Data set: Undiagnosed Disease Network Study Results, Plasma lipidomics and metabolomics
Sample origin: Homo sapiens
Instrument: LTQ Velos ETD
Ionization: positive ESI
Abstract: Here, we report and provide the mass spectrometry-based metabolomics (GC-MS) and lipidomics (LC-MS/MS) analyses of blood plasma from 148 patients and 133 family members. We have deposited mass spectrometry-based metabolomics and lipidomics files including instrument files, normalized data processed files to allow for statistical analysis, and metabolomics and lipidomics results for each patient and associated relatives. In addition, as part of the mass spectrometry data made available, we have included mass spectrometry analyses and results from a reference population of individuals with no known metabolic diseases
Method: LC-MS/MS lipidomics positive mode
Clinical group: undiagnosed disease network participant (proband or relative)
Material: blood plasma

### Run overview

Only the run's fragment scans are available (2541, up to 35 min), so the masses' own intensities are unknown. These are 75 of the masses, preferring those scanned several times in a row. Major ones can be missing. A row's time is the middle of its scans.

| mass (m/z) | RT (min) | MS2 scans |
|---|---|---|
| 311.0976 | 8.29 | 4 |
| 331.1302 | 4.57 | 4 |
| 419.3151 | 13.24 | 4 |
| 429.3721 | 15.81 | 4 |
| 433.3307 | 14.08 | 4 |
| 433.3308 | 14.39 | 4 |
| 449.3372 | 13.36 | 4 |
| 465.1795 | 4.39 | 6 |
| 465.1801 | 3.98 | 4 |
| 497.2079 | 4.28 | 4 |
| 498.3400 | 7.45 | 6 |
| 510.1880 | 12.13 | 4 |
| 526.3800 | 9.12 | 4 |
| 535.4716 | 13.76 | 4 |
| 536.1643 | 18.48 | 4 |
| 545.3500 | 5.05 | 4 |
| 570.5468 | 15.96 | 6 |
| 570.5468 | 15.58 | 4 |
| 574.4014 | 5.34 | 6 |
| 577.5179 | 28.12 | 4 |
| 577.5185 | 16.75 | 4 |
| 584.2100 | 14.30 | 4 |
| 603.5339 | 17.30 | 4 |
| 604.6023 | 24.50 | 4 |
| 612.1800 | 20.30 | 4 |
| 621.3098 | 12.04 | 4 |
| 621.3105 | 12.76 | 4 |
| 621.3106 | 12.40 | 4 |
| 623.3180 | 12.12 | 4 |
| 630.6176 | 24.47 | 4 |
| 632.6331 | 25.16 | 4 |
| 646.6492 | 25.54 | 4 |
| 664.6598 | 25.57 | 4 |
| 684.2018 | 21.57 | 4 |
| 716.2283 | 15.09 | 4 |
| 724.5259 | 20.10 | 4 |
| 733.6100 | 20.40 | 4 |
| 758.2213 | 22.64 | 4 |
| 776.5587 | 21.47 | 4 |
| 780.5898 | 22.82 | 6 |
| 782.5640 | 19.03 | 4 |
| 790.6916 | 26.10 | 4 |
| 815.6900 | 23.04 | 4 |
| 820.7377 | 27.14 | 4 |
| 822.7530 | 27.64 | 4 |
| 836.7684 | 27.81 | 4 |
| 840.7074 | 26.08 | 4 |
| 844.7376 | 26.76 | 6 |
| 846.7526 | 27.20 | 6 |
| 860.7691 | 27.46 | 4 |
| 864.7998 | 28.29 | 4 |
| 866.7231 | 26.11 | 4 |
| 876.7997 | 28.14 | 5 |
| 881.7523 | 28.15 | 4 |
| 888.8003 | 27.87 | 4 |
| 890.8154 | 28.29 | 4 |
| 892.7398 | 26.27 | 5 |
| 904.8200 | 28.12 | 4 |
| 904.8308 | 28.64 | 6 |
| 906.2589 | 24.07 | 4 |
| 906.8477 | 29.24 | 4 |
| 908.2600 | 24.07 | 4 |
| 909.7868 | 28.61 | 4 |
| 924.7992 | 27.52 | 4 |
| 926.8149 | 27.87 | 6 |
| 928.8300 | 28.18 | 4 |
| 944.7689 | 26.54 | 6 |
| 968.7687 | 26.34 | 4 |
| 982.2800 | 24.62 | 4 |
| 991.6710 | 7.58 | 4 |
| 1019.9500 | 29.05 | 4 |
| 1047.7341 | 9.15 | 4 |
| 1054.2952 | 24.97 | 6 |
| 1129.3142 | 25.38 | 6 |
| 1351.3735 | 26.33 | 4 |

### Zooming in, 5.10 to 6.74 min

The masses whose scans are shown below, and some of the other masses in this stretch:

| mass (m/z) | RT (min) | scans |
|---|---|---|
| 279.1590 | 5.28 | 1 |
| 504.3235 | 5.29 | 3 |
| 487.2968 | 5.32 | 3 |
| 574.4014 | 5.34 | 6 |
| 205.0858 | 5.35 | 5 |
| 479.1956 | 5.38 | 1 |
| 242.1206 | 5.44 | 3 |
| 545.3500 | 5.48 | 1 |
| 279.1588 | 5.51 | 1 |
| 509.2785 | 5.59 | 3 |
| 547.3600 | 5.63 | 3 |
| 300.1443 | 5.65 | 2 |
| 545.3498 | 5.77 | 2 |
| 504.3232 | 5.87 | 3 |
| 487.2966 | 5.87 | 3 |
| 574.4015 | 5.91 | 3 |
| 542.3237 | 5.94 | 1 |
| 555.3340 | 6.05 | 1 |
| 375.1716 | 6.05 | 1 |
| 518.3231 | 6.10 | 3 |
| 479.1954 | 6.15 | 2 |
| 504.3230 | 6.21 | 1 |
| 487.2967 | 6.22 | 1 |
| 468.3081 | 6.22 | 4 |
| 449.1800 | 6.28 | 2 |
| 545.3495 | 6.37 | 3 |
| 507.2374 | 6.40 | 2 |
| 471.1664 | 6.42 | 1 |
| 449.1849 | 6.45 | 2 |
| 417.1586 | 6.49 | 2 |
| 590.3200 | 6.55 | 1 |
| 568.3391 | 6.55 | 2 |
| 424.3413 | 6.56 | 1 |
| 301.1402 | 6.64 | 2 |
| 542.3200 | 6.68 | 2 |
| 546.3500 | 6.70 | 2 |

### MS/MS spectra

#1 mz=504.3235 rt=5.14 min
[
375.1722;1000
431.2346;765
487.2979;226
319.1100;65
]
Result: Best ion formula, uncertain: C29H47NO4P+. Confidence 0.59.
Assigned peaks: 487.2979 C29H44O4P+; 431.2346 C25H36O4P+; 375.1722 C21H28O4P+; 319.1100 C17H20O4P+
Structure candidates for C29H43O4P [M+NH4]+, most likely first: CC(C)(C)c1cc2c(c(C(C)(C)C)c1)OP(=O)(O)Oc1c(cc(C(C)(C)C)cc1C(C)(C)C)C2, p=0.47; something else, p=0.53

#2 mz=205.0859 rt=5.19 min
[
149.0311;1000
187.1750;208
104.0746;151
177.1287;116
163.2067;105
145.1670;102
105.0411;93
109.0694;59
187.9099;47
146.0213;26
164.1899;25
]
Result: Best ion formula, uncertain: C12H13O3+. This scan alone may not settle the call. Some main peaks are unassigned, so the spectrum may be mixed.

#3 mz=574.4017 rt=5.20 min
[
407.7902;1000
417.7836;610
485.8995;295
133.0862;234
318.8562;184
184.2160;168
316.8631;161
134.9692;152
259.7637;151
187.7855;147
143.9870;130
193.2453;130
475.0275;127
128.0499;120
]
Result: Fragments with one fitting formula: 133.0862 C6H13O3+, 128.0499 C9H6N+. Often a marker: 133.0862 (polyethylene glycol unit); isomers are possible.

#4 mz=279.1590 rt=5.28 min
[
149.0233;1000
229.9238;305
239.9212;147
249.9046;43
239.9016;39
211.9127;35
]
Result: Tentatively Dibutyl phthalate, CCCCOC(=O)c1ccccc1C(=O)OCCCC or a related isomer (C16H22O4, [M+H]+). Confidence 0.61.
Assigned peaks: 149.0233 C8H5O3+

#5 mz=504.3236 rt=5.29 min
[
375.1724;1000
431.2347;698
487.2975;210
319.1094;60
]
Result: Best ion formula, uncertain: C29H47NO4P+. Confidence 0.59.
Assigned peaks: 487.2975 C29H44O4P+; 431.2347 C25H36O4P+; 375.1724 C21H28O4P+; 319.1094 C17H20O4P+
Structure candidates for C29H43O4P [M+NH4]+, most likely first: CC(C)(C)c1cc2c(c(C(C)(C)C)c1)OP(=O)(O)Oc1c(cc(C(C)(C)C)cc1C(C)(C)C)C2, p=0.47; something else, p=0.53

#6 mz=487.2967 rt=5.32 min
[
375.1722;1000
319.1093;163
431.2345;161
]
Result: Tentatively CC(C)(C)c1cc2c(c(C(C)(C)C)c1)OP(=O)(O)Oc1c(cc(C(C)(C)C)cc1C(C)(C)C)C2 (C29H43O4P, [M+H]+). Confidence 0.53.
Assigned peaks: 431.2345 C25H36O4P+; 375.1722 C21H28O4P+; 319.1093 C17H20O4P+
Structure candidates for C29H43O4P [M+H]+, most likely first: CC(C)(C)c1cc2c(c(C(C)(C)C)c1)OP(=O)(O)Oc1c(cc(C(C)(C)C)cc1C(C)(C)C)C2, p=0.53; CC(C)(C)c1ccc2c(C(C)(C)C)c1Cc1c(C(C)(C)C)ccc(c1C(C)(C)C)OP(=O)(O)O2, p=0.04; COP1(=O)Oc2c(cc(C(C)(C)C)cc2C(C)(C)C)-c2cc(C(C)(C)C)cc(C(C)(C)C)c2O1, p=0.04; CC(C)(C)c1cc2c(c(C(C)(C)C)c1)Cc1c(cc(C(C)(C)C)cc1C(C)(C)C)OP(=O)(O)O2, p=0.04; something else, p=0.35

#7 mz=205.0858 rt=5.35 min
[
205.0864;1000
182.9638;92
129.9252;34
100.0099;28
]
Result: Best ion formula, uncertain: C12H13O3+.

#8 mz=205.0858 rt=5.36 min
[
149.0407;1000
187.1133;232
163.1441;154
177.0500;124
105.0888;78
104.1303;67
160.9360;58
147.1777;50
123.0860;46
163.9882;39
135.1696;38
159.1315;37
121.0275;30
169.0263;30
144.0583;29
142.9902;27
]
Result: Best ion formula, uncertain: C12H13O3+. This scan alone may not settle the call. Some main peaks are unassigned, so the spectrum may be mixed.

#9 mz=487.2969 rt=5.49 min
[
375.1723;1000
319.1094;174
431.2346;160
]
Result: Tentatively CC(C)(C)c1cc2c(c(C(C)(C)C)c1)OP(=O)(O)Oc1c(cc(C(C)(C)C)cc1C(C)(C)C)C2 (C29H43O4P, [M+H]+). Confidence 0.53. Likely class: Organic phosphoric acids and derivatives.
Assigned peaks: 431.2346 C25H36O4P+; 375.1723 C21H28O4P+; 319.1094 C17H20O4P+
Structure candidates for C29H43O4P [M+H]+, most likely first: CC(C)(C)c1cc2c(c(C(C)(C)C)c1)OP(=O)(O)Oc1c(cc(C(C)(C)C)cc1C(C)(C)C)C2, p=0.53; CC(C)(C)c1ccc2c(C(C)(C)C)c1Cc1c(C(C)(C)C)ccc(c1C(C)(C)C)OP(=O)(O)O2, p=0.04; COP1(=O)Oc2c(cc(C(C)(C)C)cc2C(C)(C)C)-c2cc(C(C)(C)C)cc(C(C)(C)C)c2O1, p=0.04; CC(C)(C)c1cc2c(c(C(C)(C)C)c1)Cc1c(cc(C(C)(C)C)cc1C(C)(C)C)OP(=O)(O)O2, p=0.04; something else, p=0.35

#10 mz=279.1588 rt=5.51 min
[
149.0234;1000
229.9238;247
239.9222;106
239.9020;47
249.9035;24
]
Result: C16H23O4+; most likely C16H22O4 as [M+H]+. No structure assigned. Confidence 0.92.
Assigned peaks: 149.0234 C8H5O3+

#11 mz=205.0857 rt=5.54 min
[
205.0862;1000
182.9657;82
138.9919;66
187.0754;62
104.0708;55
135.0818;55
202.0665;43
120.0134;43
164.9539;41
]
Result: Best ion formula, uncertain: C12H13O3+. This scan alone may not settle the call.

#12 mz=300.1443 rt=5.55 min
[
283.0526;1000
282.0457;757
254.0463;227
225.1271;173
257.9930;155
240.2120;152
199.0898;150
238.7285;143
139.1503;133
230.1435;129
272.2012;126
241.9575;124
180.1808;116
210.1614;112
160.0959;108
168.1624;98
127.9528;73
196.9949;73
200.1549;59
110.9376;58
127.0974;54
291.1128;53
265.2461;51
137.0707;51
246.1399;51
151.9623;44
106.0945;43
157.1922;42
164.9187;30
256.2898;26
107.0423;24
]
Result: Fragments with one fitting formula: 137.0707 C7H9N2O+, 127.0974 C5H11N4+.

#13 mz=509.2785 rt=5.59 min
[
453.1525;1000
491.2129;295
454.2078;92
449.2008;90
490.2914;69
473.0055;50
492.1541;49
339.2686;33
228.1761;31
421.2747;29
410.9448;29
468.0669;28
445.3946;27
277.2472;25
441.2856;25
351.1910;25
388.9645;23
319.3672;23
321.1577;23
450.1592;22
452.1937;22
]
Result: Best ion formula, uncertain: C29H43NaO4P+. This ion alone may not settle the call.

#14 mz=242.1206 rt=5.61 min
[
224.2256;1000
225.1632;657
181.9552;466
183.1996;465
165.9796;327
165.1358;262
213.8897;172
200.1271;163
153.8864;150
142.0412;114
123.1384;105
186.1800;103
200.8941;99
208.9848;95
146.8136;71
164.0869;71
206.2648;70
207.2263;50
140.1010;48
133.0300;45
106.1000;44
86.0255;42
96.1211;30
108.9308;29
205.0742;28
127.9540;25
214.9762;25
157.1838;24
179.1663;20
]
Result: Best ion formula, uncertain: C12H20NO2S+. This scan alone may not settle the call. Some main peaks are unassigned, so the spectrum may be mixed.

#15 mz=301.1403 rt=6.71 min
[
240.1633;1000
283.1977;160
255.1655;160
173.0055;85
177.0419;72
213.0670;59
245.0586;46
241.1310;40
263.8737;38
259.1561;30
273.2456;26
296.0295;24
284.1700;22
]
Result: Best ion formula, uncertain: C16H22NaO4+. This scan alone may not settle the call. Some main peaks are unassigned, so the spectrum may be mixed.

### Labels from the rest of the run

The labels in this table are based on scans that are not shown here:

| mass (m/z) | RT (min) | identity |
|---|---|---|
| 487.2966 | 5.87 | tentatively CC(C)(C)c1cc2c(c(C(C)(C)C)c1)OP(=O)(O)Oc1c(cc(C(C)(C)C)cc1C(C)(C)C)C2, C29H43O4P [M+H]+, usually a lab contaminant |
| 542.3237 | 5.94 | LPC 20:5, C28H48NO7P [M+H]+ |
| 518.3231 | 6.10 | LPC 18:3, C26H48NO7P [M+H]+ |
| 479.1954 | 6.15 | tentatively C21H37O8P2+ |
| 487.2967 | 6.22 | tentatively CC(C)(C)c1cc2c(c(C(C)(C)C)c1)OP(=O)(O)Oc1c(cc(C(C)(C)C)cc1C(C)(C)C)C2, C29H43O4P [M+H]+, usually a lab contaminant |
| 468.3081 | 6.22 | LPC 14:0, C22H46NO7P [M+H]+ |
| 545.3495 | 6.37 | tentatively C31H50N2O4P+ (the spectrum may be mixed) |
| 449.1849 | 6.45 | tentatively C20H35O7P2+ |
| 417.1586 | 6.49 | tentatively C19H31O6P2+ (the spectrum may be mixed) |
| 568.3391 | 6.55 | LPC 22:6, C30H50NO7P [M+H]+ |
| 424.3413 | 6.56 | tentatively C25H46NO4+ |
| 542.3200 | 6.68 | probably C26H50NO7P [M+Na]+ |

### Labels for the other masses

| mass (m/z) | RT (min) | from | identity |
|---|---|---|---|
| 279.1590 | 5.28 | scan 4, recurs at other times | tentatively Dibutyl phthalate or an isomer, C16H22O4 [M+H]+, usually a lab contaminant (perhaps background, or a peak's tail) |
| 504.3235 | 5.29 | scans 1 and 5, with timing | probably [M+NH4]+ of the molecule that gives 487.2968 (C29H43O4P), usually a lab contaminant |
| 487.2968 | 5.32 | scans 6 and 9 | tentatively CC(C)(C)c1cc2c(c(C(C)(C)C)c1)OP(=O)(O)Oc1c(cc(C(C)(C)C)cc1C(C)(C)C)C2, C29H43O4P [M+H]+, usually a lab contaminant |
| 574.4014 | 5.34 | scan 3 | unknown |
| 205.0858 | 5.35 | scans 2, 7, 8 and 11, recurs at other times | tentatively C12H13O3+ (the spectrum may be mixed) (perhaps background, or a peak's tail) |
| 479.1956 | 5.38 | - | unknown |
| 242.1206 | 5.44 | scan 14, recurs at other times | tentatively C12H20NO2S+ (the spectrum may be mixed) (perhaps background, or a peak's tail) |
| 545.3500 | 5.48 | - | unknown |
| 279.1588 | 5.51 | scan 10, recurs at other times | probably C16H22O4 [M+H]+ (perhaps background, or a peak's tail) |
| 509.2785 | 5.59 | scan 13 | tentatively C29H43NaO4P+ |
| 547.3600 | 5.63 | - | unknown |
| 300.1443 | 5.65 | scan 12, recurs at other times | unknown (perhaps background, or a peak's tail) |
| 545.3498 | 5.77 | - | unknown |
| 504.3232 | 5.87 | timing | probably [M+NH4]+ of the molecule that gives 487.2966 (C29H43O4P), usually a lab contaminant |
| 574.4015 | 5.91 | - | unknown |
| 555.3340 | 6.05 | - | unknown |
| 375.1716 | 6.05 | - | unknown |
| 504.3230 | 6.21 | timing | probably [M+NH4]+ of the molecule that gives 487.2967 (C29H43O4P), usually a lab contaminant |
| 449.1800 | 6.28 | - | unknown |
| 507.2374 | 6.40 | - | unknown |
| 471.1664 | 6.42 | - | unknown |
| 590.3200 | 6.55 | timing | probably [M+Na]+ of the molecule that gives 568.3391 (LPC 22:6) |
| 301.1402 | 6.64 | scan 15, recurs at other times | tentatively C16H22NaO4+ (the spectrum may be mixed) (perhaps background, or a peak's tail) |
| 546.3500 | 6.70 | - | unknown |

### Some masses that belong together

- At 5.32 min, 2 masses probably come from one molecule, tentatively CC(C)(C)c1cc2c(c(C(C)(C)C)c1)OP(=O)(O)Oc1c(cc(C(C)(C)C)cc1C(C)(C)C)C2 (C29H43O4P), usually a lab contaminant: 487.2968 [M+H]+ and 504.3235 [M+NH4]+.
- At 5.87 min, 2 masses probably come from one molecule, tentatively CC(C)(C)c1cc2c(c(C(C)(C)C)c1)OP(=O)(O)Oc1c(cc(C(C)(C)C)cc1C(C)(C)C)C2 (C29H43O4P), usually a lab contaminant: 487.2966 [M+H]+ and 504.3232 [M+NH4]+.
- At 6.22 min, 2 masses probably come from one molecule, tentatively CC(C)(C)c1cc2c(c(C(C)(C)C)c1)OP(=O)(O)Oc1c(cc(C(C)(C)C)cc1C(C)(C)C)C2 (C29H43O4P), usually a lab contaminant: 487.2967 [M+H]+ and 504.3230 [M+NH4]+.
- At 6.55 min, 2 masses probably come from one molecule, LPC 22:6 (C30H50NO7P): 568.3391 [M+H]+ and 590.3200 [M+Na]+.